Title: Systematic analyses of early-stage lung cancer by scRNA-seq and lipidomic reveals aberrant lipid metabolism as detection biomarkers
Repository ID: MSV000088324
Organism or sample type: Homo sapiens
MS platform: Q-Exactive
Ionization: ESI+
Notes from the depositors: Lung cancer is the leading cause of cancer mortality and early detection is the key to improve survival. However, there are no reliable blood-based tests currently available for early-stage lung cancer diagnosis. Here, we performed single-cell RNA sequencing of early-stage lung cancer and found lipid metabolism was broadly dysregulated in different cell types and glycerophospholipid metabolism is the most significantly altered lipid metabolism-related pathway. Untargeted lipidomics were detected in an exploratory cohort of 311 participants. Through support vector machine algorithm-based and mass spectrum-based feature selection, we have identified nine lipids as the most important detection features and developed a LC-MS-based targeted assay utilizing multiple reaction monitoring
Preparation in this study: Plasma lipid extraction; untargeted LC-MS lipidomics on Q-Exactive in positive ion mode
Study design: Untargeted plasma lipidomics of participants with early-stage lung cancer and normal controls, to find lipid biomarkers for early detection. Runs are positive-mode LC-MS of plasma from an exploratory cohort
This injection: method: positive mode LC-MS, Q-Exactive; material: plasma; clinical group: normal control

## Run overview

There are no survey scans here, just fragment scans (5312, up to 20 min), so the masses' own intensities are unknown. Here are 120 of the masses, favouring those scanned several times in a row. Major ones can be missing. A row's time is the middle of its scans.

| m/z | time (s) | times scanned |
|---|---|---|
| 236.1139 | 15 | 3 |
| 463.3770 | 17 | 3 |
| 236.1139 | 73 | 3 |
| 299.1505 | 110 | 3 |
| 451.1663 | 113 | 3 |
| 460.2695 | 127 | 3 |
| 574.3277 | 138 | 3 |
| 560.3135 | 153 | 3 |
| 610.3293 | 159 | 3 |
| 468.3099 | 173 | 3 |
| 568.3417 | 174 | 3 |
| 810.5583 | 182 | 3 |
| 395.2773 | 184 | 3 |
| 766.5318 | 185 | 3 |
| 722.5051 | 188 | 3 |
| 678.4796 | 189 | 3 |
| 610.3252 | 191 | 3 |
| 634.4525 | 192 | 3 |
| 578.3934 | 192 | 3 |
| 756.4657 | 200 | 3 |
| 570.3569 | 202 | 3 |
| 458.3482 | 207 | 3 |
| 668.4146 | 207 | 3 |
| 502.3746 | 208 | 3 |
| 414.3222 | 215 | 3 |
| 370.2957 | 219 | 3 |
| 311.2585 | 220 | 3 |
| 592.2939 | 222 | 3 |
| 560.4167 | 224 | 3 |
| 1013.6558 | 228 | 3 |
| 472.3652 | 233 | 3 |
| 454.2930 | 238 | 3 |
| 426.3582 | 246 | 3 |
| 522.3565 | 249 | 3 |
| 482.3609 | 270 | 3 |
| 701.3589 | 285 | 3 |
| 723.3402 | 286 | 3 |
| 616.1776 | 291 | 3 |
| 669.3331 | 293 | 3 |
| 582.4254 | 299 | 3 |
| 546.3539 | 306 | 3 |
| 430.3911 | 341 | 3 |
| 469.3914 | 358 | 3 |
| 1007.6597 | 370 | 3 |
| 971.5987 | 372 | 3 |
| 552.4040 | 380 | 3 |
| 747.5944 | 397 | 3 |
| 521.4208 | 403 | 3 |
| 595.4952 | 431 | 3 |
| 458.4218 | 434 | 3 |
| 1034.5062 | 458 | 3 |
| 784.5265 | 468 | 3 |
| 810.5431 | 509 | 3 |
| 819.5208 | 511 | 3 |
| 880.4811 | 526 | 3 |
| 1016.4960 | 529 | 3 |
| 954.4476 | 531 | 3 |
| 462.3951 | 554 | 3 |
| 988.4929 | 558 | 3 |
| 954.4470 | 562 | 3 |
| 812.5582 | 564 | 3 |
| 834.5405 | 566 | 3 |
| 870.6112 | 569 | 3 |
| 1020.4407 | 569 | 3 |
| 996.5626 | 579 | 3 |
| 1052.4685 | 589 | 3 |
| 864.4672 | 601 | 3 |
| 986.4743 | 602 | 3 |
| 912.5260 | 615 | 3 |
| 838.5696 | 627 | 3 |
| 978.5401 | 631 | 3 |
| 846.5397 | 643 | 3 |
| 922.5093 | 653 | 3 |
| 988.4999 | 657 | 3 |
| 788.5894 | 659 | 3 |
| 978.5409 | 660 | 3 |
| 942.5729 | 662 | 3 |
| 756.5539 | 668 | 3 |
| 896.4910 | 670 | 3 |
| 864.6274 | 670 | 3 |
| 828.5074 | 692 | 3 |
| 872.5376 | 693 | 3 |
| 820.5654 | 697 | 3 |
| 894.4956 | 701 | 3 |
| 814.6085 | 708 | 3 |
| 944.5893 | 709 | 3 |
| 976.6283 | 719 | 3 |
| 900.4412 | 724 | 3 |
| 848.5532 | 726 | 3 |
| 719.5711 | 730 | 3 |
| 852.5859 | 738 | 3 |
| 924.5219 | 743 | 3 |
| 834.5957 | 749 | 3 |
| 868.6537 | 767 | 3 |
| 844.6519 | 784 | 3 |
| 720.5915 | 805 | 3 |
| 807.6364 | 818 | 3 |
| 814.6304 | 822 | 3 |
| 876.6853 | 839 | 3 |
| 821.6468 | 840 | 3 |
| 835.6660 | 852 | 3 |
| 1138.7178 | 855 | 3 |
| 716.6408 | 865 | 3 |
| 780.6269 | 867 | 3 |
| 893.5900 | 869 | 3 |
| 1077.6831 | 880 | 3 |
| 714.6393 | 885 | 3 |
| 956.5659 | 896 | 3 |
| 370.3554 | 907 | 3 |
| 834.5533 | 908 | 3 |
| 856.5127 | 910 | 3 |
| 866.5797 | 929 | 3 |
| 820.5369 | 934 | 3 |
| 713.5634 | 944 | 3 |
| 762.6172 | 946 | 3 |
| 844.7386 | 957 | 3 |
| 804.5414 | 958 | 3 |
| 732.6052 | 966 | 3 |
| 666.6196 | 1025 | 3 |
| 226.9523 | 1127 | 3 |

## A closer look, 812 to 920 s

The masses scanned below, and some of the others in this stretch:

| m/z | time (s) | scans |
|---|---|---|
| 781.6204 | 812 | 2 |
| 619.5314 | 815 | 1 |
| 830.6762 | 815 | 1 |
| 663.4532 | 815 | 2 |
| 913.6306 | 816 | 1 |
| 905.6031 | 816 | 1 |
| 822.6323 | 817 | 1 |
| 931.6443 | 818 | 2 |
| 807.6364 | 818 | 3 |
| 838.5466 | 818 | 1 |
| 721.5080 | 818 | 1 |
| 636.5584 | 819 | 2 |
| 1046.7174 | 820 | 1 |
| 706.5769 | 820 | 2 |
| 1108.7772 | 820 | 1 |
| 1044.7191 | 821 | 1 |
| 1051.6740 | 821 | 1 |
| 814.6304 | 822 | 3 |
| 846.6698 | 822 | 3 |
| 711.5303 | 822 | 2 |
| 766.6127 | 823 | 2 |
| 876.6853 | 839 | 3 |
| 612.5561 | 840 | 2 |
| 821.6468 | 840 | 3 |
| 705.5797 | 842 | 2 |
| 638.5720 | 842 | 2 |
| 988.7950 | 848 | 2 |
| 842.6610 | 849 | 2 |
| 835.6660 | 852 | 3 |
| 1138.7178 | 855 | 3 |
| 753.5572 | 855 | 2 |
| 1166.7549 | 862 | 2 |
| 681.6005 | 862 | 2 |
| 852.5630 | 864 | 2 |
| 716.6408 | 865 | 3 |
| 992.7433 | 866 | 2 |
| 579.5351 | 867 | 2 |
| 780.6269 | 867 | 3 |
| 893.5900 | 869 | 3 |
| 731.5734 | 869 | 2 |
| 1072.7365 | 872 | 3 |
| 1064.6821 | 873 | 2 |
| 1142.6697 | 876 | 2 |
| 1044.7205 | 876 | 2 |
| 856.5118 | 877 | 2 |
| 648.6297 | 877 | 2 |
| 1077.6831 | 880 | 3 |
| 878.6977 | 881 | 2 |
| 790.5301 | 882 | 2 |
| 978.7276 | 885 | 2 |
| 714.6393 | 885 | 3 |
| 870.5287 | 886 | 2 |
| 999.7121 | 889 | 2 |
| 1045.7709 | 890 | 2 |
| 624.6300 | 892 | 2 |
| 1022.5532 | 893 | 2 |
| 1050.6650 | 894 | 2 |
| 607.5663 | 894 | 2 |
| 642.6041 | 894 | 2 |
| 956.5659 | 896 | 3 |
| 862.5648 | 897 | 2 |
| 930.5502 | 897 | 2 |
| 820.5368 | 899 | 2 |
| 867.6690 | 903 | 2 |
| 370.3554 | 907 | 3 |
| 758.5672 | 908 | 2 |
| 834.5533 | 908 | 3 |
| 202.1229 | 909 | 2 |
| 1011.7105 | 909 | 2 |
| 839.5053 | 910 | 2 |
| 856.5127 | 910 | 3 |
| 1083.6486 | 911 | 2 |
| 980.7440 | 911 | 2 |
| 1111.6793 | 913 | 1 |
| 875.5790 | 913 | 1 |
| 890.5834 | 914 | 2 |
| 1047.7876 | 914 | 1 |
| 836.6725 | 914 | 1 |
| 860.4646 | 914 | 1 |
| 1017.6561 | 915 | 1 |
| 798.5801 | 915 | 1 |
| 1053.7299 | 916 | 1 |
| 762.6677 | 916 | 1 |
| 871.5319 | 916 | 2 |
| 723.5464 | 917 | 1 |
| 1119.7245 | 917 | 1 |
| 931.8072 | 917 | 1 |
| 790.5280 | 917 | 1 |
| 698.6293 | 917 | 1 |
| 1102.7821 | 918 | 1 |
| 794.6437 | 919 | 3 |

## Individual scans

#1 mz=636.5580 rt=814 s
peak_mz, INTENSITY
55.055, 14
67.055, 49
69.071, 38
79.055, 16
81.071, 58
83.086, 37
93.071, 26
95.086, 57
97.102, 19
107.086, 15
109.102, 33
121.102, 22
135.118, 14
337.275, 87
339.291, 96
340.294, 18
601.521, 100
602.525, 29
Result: diacylglycerol; DG 18:1_18:2; C39H70O5; [M+NH4]+.
Fragment ions:
  601.521: C39H69O4+ loss of H2O + NH3
  339.291: C21H39O3+
  337.275: C21H37O3+
  135.118: C10H15+
  121.102: C9H13+
  109.102: C8H13+
  107.086: C8H11+
  97.102: C7H13+
  95.086: C7H11+
  93.071: C7H9+
  83.086: C6H11+
  81.071: C6H9+
  79.055: C6H7+
  69.071: C5H9+
  67.055: C5H7+
  55.055: C4H7+

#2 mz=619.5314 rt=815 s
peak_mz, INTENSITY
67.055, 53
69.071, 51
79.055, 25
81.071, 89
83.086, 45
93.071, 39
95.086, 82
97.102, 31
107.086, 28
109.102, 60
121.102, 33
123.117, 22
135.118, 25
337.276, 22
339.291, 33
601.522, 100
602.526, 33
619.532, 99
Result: Appears at about the same time as scan 1, and together they fit one molecule, C39H70O5, as [M+NH4]+ there and [M+H]+ here. So this ion is probably C39H71O5+.
Fragment ions:
  619.532: C39H71O5+ (precursor)
  601.522: C39H69O4+ loss of H2O
  339.291: C21H39O3+
  337.276: C21H37O3+
  135.118: C10H15+
  123.117: C9H15+
  121.102: C9H13+
  109.102: C8H13+
  107.086: C8H11+
  97.102: C7H13+
  95.086: C7H11+
  93.071: C7H9+
  83.086: C6H11+
  81.071: C6H9+
  79.055: C6H7+
  69.071: C5H9+
  67.055: C5H7+

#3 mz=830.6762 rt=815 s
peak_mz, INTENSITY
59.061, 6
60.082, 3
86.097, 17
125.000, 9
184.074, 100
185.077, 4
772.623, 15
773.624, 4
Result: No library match. No formula scored well. Small ions: 86.097 C5H12N+, 59.061 C2H7N2+.

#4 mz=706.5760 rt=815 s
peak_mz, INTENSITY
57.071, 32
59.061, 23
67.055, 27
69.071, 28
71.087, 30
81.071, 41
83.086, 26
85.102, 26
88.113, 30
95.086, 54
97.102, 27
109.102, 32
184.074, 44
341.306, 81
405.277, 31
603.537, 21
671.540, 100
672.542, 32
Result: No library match. No formula scored well. Precursor loses H2O + NH3 to 671.540. Small ions: 109.102 C8H13+, 97.102 C7H13+, 95.086 C7H11+, 88.113 C5H14N+, 85.102 C6H13+, 83.086 C6H11+, 81.071 C6H9+, 71.087 C5H11+, 69.071 C5H9+, 67.055 C5H7+, 59.061 C2H7N2+, 57.071 C4H9+.

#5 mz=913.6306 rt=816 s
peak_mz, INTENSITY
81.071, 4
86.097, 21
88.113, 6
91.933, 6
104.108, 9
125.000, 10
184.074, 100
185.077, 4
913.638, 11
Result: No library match. No formula scored well. Small ions: 104.108 C5H14NO+, 88.113 C5H14N+, 86.097 C5H12N+.

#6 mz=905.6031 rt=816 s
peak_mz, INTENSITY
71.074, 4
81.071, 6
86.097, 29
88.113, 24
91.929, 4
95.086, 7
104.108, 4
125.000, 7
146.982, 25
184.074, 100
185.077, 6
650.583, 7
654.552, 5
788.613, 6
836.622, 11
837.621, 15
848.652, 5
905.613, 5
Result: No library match. No formula scored well. Small ions: 95.086 C7H11+, 88.113 C5H14N+, 86.097 C5H12N+, 81.071 C6H9+.

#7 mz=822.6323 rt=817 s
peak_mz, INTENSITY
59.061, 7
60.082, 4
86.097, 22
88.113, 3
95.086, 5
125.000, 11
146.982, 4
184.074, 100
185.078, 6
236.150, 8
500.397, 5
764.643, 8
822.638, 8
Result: Probably PC O-40:5, C48H88NO7P, as [M+H]+. (p = 0.85).
Fragment ions:
  822.638: C48H89NO7P+ (precursor)
  125.000: C2H6O4P+
  95.086: C7H11+
  86.097: C5H12N+

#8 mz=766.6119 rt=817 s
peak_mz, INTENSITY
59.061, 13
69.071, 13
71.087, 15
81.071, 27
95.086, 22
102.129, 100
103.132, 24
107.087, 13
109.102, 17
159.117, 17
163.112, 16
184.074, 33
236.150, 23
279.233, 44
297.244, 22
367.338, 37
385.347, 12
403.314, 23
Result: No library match. No formula scored well. Small ions: 159.117 C12H15+, 109.102 C8H13+, 107.087 C8H11+, 102.129 C6H16N+, 95.086 C7H11+, 81.071 C6H9+, 71.087 C5H11+, 69.071 C5H9+, 59.061 C2H7N2+.

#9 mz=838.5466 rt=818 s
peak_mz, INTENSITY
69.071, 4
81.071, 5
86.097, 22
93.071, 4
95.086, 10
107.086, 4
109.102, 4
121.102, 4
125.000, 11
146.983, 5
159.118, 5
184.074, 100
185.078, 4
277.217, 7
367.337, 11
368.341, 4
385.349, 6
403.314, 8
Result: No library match. No formula scored well. Small ions: 95.086 C7H11+, 86.097 C5H12N+, 81.071 C6H9+.

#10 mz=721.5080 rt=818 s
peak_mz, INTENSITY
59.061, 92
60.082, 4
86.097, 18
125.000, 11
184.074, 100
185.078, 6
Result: Best ion formula, uncertain: C44H70N2O4P+. This ion alone may not settle the call. (p = 0.50).
Fragment ions:
  125.000: C2H6O4P+
  86.097: C5H12N+
  60.082: C3H10N+
  59.061: C2H7N2+

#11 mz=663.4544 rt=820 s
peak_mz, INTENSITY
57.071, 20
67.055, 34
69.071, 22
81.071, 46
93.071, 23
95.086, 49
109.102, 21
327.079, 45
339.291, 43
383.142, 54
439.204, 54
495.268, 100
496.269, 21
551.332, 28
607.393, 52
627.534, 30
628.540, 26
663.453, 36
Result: [M+H]+ of C42H63O4P; a weak lead is Tris(2,4-di-tert-butylphenyl)phosphate, CC(C)(C)c1ccc(OP(=O)(Oc2ccc(C(C)(C)C)cc2C(C)(C)C)Oc2ccc(C(C)(C)C)cc2C(C)(C)C)c(C(C)(C)C)c1 or something close to it. (p = 0.51).
Fragment ions:
  663.453: C42H64O4P+ (precursor)
  607.393: C38H56O4P+ loss of C4H8
  551.332: C34H48O4P+ loss of C8H16
  495.268: C30H40O4P+ loss of C12H24
  439.204: C26H32O4P+
  383.142: C22H24O4P+
  327.079: C18H16O4P+
  109.102: C8H13+
  95.086: C7H11+
  93.071: C7H9+
  81.071: C6H9+
  69.071: C5H9+
  67.055: C5H7+
  57.071: C4H9+
Possible structures for C42H63O4P [M+H]+ (probability):
  Tris(2,4-di-tert-butylphenyl)phosphate, CC(C)(C)c1ccc(OP(=O)(Oc2ccc(C(C)(C)C)cc2C(C)(C)C)Oc2ccc(C(C)(C)C)cc2C(C)(C)C)c(C(C)(C)C)c1, p=45%
  CC(C)(C)c1cc(OP(=O)(Oc2ccc(C(C)(C)C)cc2C(C)(C)C)Oc2ccc(C(C)(C)C)cc2C(C)(C)C)cc(C(C)(C)C)c1, p=8%
  other, p=47%

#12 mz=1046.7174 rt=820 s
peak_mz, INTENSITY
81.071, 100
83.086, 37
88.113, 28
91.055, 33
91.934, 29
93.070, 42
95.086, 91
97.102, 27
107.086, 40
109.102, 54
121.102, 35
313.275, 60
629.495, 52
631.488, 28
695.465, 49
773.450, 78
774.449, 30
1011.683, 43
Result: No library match. No formula scored well. Precursor loses H2O + NH3 to 1011.683. Small ions: 121.102 C9H13+, 109.102 C8H13+, 107.086 C8H11+, 97.102 C7H13+, 95.086 C7H11+, 93.070 C7H9+, 91.055 C7H7+, 88.113 C5H14N+, 83.086 C6H11+, 81.071 C6H9+.

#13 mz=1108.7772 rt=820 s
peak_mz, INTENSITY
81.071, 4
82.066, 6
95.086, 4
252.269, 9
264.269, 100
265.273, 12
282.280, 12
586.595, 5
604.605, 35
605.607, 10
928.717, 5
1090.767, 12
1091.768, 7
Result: Likely formula C58H109NO18 ([M+H]+, ion C58H110NO18+). (p = 0.98).
Fragment ions:
  1090.767: C58H108NO17+ loss of H2O
  928.717: C52H98NO12+ loss of C6H12O6
  282.280: C18H36NO+
  264.269: C18H34N+
  252.269: C17H34N+
  82.066: C5H8N+
Possible structures for C58H109NO18 [M+H]+ (probability):
  CCCCCCCCCCCCCC=CC(O)C(COC1OC(CO)C(OC2OC(CO)C(OC3OC(CO)C(O)C(O)C3O)C(O)C2O)C(O)C1O)NC(=O)CCCCCCCCCCCCCCCCCCCCC, p=23%
  iGb3Cer d18:1/22:0, CCCCCCCCCCCCCC=CC(O)C(COC1OC(CO)C(OC2OC(CO)C(O)C(OC3OC(CO)C(O)C(O)C3O)C2O)C(O)C1O)NC(=O)CCCCCCCCCCCCCCCCCCCCC, p=11%
  CCCCCCCCCCCCCC=CC(O)C(COC1OC(COC2OC(CO)C(OC3OC(CO)C(O)C(O)C3O)C(O)C2O)C(O)C(O)C1O)NC(=O)CCCCCCCCCCCCCCCCCCCCC, p=4%
  other, p=62%

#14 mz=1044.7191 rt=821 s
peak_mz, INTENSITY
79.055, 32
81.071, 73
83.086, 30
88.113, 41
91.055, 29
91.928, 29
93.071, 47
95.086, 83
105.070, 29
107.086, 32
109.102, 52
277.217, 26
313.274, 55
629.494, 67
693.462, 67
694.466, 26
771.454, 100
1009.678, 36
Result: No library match. No formula scored well. Small ions: 109.102 C8H13+, 107.086 C8H11+, 105.070 C8H9+, 95.086 C7H11+, 93.071 C7H9+, 91.055 C7H7+, 88.113 C5H14N+, 83.086 C6H11+, 81.071 C6H9+, 79.055 C6H7+.

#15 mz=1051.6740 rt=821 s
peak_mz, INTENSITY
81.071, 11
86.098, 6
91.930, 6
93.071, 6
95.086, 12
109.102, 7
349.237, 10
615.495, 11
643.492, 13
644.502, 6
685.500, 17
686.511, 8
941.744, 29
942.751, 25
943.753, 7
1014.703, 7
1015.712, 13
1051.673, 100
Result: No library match. No formula scored well. Small ions: 109.102 C8H13+, 95.086 C7H11+, 93.071 C7H9+, 86.098 C5H12N+, 81.071 C6H9+.

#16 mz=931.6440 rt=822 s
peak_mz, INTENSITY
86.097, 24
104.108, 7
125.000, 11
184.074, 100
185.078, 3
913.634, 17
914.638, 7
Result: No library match. No formula scored well. Precursor loses H2O to 913.634. Small ions: 104.108 C5H14NO+, 86.097 C5H12N+.

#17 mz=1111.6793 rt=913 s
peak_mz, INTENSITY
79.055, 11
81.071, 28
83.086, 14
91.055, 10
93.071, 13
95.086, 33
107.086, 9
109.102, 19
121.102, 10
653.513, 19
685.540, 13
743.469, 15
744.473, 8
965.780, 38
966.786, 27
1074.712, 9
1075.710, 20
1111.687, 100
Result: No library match. No formula scored well. Precursor loses HCl to 1075.710. Small ions: 121.102 C9H13+, 109.102 C8H13+, 107.086 C8H11+, 95.086 C7H11+, 93.071 C7H9+, 91.055 C7H7+, 83.086 C6H11+, 81.071 C6H9+, 79.055 C6H7+.

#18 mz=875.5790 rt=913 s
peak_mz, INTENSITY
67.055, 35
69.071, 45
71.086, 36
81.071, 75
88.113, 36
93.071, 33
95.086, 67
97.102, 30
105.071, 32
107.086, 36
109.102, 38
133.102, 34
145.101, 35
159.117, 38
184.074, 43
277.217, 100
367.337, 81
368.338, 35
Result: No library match. No formula scored well. Small ions: 133.102 C10H13+, 109.102 C8H13+, 107.086 C8H11+, 105.071 C8H9+, 97.102 C7H13+, 95.086 C7H11+, 93.071 C7H9+, 88.113 C5H14N+, 81.071 C6H9+, 71.086 C5H11+, 69.071 C5H9+, 67.055 C5H7+.

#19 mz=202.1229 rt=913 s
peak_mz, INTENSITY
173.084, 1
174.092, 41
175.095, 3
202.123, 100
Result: Tentatively 6-ethoxy-2,4-dimethylquinoline, CCOc1ccc2nc(C)cc(C)c2c1 (C13H15NO, [M+H]+). (p = 0.67).
Fragment ions:
  202.123: C13H16NO+ (precursor)
  174.092: C11H12NO+ loss of C2H4
Possible structures for C13H15NO [M+H]+ (probability):
  6-ethoxy-2,4-dimethylquinoline, CCOc1ccc2nc(C)cc(C)c2c1, p=67%
  other, p=33%

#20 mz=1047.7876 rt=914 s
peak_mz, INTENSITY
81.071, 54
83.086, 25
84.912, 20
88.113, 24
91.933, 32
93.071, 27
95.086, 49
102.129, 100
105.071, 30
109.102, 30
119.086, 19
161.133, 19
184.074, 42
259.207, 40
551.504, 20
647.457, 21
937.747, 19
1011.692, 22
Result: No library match. No formula scored well. Small ions: 119.086 C9H11+, 109.102 C8H13+, 105.071 C8H9+, 102.129 C6H16N+, 95.086 C7H11+, 93.071 C7H9+, 88.113 C5H14N+, 83.086 C6H11+, 81.071 C6H9+.

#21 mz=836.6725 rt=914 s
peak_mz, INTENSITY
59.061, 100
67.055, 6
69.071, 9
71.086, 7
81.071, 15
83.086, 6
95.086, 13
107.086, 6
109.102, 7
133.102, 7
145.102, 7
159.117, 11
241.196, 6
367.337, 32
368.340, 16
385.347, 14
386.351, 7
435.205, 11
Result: Best ion formula, uncertain: C51H91NNaO6+. This ion alone may not settle the call.

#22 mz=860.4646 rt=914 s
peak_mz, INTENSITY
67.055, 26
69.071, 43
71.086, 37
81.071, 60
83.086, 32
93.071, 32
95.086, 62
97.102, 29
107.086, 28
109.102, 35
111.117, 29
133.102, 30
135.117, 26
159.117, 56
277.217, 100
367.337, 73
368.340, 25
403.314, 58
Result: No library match. No formula scored well. Small ions: 159.117 C12H15+, 135.117 C10H15+, 133.102 C10H13+, 111.117 C8H15+, 109.102 C8H13+, 107.086 C8H11+, 97.102 C7H13+, 95.086 C7H11+, 93.071 C7H9+, 83.086 C6H11+, 81.071 C6H9+, 71.086 C5H11+, 69.071 C5H9+, 67.055 C5H7+.

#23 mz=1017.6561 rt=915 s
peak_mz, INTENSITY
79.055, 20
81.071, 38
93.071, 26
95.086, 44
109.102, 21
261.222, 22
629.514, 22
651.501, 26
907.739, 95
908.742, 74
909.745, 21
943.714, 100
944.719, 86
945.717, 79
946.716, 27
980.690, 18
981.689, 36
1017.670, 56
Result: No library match. No formula scored well. Precursor loses HCl to 981.689. Small ions: 109.102 C8H13+, 95.086 C7H11+, 93.071 C7H9+, 81.071 C6H9+, 79.055 C6H7+.

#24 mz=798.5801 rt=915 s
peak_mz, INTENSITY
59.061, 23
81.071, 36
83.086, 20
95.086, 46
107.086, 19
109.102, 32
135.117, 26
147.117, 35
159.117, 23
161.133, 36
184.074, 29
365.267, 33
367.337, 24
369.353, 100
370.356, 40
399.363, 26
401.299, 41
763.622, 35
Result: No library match. No formula scored well. Small ions: 161.133 C12H17+, 147.117 C11H15+, 135.117 C10H15+, 109.102 C8H13+, 107.086 C8H11+, 95.086 C7H11+, 83.086 C6H11+, 81.071 C6H9+, 59.061 C2H7N2+.

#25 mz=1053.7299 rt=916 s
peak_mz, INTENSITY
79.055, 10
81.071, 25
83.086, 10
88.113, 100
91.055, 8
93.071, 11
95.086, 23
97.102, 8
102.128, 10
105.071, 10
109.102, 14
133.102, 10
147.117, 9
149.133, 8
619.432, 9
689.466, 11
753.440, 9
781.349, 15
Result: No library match. No formula scored well. Small ions: 149.133 C11H17+, 133.102 C10H13+, 109.102 C8H13+, 105.071 C8H9+, 102.128 C6H16N+, 97.102 C7H13+, 95.086 C7H11+, 93.071 C7H9+, 91.055 C7H7+, 88.113 C5H14N+, 83.086 C6H11+, 81.071 C6H9+, 79.055 C6H7+.

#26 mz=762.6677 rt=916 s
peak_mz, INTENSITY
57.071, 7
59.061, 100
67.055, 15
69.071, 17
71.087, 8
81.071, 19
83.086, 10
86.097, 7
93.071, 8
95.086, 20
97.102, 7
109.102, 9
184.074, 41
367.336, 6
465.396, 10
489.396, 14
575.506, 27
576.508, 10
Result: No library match. No formula scored well. Small ions: 109.102 C8H13+, 97.102 C7H13+, 95.086 C7H11+, 93.071 C7H9+, 86.097 C5H12N+, 83.086 C6H11+, 81.071 C6H9+, 71.087 C5H11+, 69.071 C5H9+, 67.055 C5H7+, 59.061 C2H7N2+, 57.071 C4H9+.

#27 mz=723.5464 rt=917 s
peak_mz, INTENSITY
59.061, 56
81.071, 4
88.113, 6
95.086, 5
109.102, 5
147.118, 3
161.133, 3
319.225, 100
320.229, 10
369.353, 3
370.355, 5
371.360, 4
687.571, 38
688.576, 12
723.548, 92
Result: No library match. No formula scored well. Precursor loses HCl to 687.571. Small ions: 88.113 C5H14N+, 59.061 C2H7N2+.

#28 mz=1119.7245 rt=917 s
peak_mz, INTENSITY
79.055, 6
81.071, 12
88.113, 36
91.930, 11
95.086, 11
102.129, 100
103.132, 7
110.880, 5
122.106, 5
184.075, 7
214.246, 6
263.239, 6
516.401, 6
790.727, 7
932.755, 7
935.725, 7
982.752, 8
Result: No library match. No formula scored well. Small ions: 102.129 C6H16N+, 95.086 C7H11+, 88.113 C5H14N+, 81.071 C6H9+, 79.055 C6H7+.

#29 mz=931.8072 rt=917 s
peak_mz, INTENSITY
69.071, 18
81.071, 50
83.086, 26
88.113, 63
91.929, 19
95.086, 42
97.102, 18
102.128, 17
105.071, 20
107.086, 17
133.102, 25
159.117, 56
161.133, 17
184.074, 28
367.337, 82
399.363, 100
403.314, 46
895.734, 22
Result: Best ion formula, uncertain: C57H107N2O7+. This ion alone may not settle the call. (p = 0.83).
Fragment ions:
  403.314: C28H39N2+
  161.133: C12H17+
  159.117: C12H15+
  133.102: C10H13+
  107.086: C8H11+
  105.071: C8H9+
  102.128: C6H16N+
  97.102: C7H13+
  95.086: C7H11+
  88.113: C5H14N+
  83.086: C6H11+
  81.071: C6H9+
  69.071: C5H9+

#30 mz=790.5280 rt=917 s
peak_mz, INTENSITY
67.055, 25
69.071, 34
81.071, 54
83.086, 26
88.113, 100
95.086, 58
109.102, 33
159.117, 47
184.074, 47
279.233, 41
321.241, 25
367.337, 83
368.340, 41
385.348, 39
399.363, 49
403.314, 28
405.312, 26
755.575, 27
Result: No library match. No formula scored well. Small ions: 159.117 C12H15+, 109.102 C8H13+, 95.086 C7H11+, 88.113 C5H14N+, 83.086 C6H11+, 81.071 C6H9+, 69.071 C5H9+, 67.055 C5H7+.

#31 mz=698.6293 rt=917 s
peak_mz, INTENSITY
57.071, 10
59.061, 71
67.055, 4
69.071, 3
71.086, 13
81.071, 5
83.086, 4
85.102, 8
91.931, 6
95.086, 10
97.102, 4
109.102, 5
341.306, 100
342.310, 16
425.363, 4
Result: Best ion formula, uncertain: C42H84NO6+. (p = 0.54).
Fragment ions:
  341.306: C21H41O3+
  109.102: C8H13+
  95.086: C7H11+
  85.102: C6H13+
  81.071: C6H9+
  71.086: C5H11+
  67.055: C5H7+
  57.071: C4H9+

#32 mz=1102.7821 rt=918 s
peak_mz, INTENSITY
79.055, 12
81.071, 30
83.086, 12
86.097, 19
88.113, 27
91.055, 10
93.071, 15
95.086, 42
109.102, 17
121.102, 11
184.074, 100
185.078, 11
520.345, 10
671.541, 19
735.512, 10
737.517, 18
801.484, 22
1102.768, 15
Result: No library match. No formula scored well. Small ions: 121.102 C9H13+, 109.102 C8H13+, 95.086 C7H11+, 93.071 C7H9+, 91.055 C7H7+, 88.113 C5H14N+, 86.097 C5H12N+, 83.086 C6H11+, 81.071 C6H9+, 79.055 C6H7+.

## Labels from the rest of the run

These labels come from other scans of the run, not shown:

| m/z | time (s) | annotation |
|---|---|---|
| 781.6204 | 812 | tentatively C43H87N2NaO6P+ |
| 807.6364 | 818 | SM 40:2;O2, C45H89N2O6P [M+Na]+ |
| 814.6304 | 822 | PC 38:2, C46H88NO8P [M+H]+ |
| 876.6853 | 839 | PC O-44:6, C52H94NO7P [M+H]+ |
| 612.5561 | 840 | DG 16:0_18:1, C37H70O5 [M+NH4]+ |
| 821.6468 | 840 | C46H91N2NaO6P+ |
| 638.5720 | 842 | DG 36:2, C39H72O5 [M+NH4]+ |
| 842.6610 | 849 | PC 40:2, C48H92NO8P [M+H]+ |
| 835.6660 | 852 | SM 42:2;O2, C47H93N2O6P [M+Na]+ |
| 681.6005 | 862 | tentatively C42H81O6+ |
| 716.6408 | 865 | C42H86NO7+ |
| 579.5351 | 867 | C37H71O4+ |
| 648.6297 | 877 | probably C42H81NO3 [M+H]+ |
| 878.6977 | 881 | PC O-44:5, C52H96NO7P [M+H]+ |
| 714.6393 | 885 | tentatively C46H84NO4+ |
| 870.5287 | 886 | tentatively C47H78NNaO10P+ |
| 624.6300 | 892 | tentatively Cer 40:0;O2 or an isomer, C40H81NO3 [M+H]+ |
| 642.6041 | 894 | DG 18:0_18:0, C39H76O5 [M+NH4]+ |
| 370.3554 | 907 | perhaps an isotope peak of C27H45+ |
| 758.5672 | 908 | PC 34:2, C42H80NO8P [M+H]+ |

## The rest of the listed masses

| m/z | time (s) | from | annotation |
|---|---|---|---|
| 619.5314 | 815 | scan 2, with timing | probably [M+H]+ of the molecule that gives 636.5584 (DG 18:1_18:2) |
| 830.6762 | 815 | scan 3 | not assigned |
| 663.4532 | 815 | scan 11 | tentatively Tris(2,4-di-tert-butylphenyl)phosphate or an isomer, C42H63O4P [M+H]+, usually a lab contaminant |
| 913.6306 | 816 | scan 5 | not assigned |
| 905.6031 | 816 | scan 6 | not assigned |
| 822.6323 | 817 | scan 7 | likely PC O-40:5, C48H88NO7P [M+H]+ |
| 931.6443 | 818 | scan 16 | not assigned |
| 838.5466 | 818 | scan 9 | not assigned |
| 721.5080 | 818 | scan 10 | tentatively C44H70N2O4P+ |
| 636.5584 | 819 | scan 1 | DG 18:1_18:2, C39H70O5 [M+NH4]+ |
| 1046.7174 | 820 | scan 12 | not assigned |
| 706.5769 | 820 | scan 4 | not assigned |
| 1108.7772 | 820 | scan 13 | probably C58H109NO18 [M+H]+ |
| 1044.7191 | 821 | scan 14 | not assigned |
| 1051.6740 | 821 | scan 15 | not assigned |
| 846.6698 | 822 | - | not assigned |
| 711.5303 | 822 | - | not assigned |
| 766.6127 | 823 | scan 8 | not assigned |
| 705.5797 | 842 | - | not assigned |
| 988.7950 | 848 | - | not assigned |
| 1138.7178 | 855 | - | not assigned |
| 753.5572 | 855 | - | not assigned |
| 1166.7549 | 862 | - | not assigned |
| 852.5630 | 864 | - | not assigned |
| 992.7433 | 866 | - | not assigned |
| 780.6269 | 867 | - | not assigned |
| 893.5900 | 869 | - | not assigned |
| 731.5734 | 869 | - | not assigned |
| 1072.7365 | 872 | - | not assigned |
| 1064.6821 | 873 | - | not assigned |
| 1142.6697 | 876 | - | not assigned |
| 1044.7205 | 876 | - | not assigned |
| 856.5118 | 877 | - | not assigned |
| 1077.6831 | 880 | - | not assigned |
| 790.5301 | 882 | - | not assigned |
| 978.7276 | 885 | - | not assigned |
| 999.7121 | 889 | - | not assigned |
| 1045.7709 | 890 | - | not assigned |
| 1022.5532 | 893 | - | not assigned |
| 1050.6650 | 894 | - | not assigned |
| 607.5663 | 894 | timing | probably [M+H-H2O]+ of the molecule that gives 642.6041 (DG 18:0_18:0) |
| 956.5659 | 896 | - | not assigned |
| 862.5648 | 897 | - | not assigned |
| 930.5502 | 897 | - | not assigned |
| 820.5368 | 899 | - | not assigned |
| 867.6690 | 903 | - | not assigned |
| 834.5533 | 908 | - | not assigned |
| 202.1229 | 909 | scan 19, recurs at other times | tentatively 6-ethoxy-2,4-dimethylquinoline, C13H15NO [M+H]+ (perhaps background, or a peak's tail) |
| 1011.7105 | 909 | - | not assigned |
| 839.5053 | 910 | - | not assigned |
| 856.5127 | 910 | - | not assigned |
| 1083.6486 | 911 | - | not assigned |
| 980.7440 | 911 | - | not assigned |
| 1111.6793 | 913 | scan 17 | not assigned |
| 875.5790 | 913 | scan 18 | not assigned |
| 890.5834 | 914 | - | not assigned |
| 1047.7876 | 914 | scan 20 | not assigned |
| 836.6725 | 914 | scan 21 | tentatively C51H91NNaO6+ |
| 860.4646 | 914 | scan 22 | not assigned |
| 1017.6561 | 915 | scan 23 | not assigned |
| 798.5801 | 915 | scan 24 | not assigned |
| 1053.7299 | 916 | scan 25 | not assigned |
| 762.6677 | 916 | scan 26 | not assigned |
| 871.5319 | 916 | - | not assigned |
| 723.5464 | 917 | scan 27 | not assigned |
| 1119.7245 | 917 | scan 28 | not assigned |
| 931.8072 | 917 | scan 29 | tentatively C57H107N2O7+ |
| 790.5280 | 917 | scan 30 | not assigned |
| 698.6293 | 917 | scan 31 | tentatively C42H84NO6+ |
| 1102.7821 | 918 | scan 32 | not assigned |
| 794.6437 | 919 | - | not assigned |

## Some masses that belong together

- At 819 s, 2 masses probably come from one molecule, DG 18:1_18:2 (C39H70O5): 636.5584 [M+NH4]+ and 619.5314 [M+H]+.
- At 894 s, 2 masses probably come from one molecule, DG 18:0_18:0 (C39H76O5): 642.6041 [M+NH4]+ and 607.5663 [M+H-H2O]+.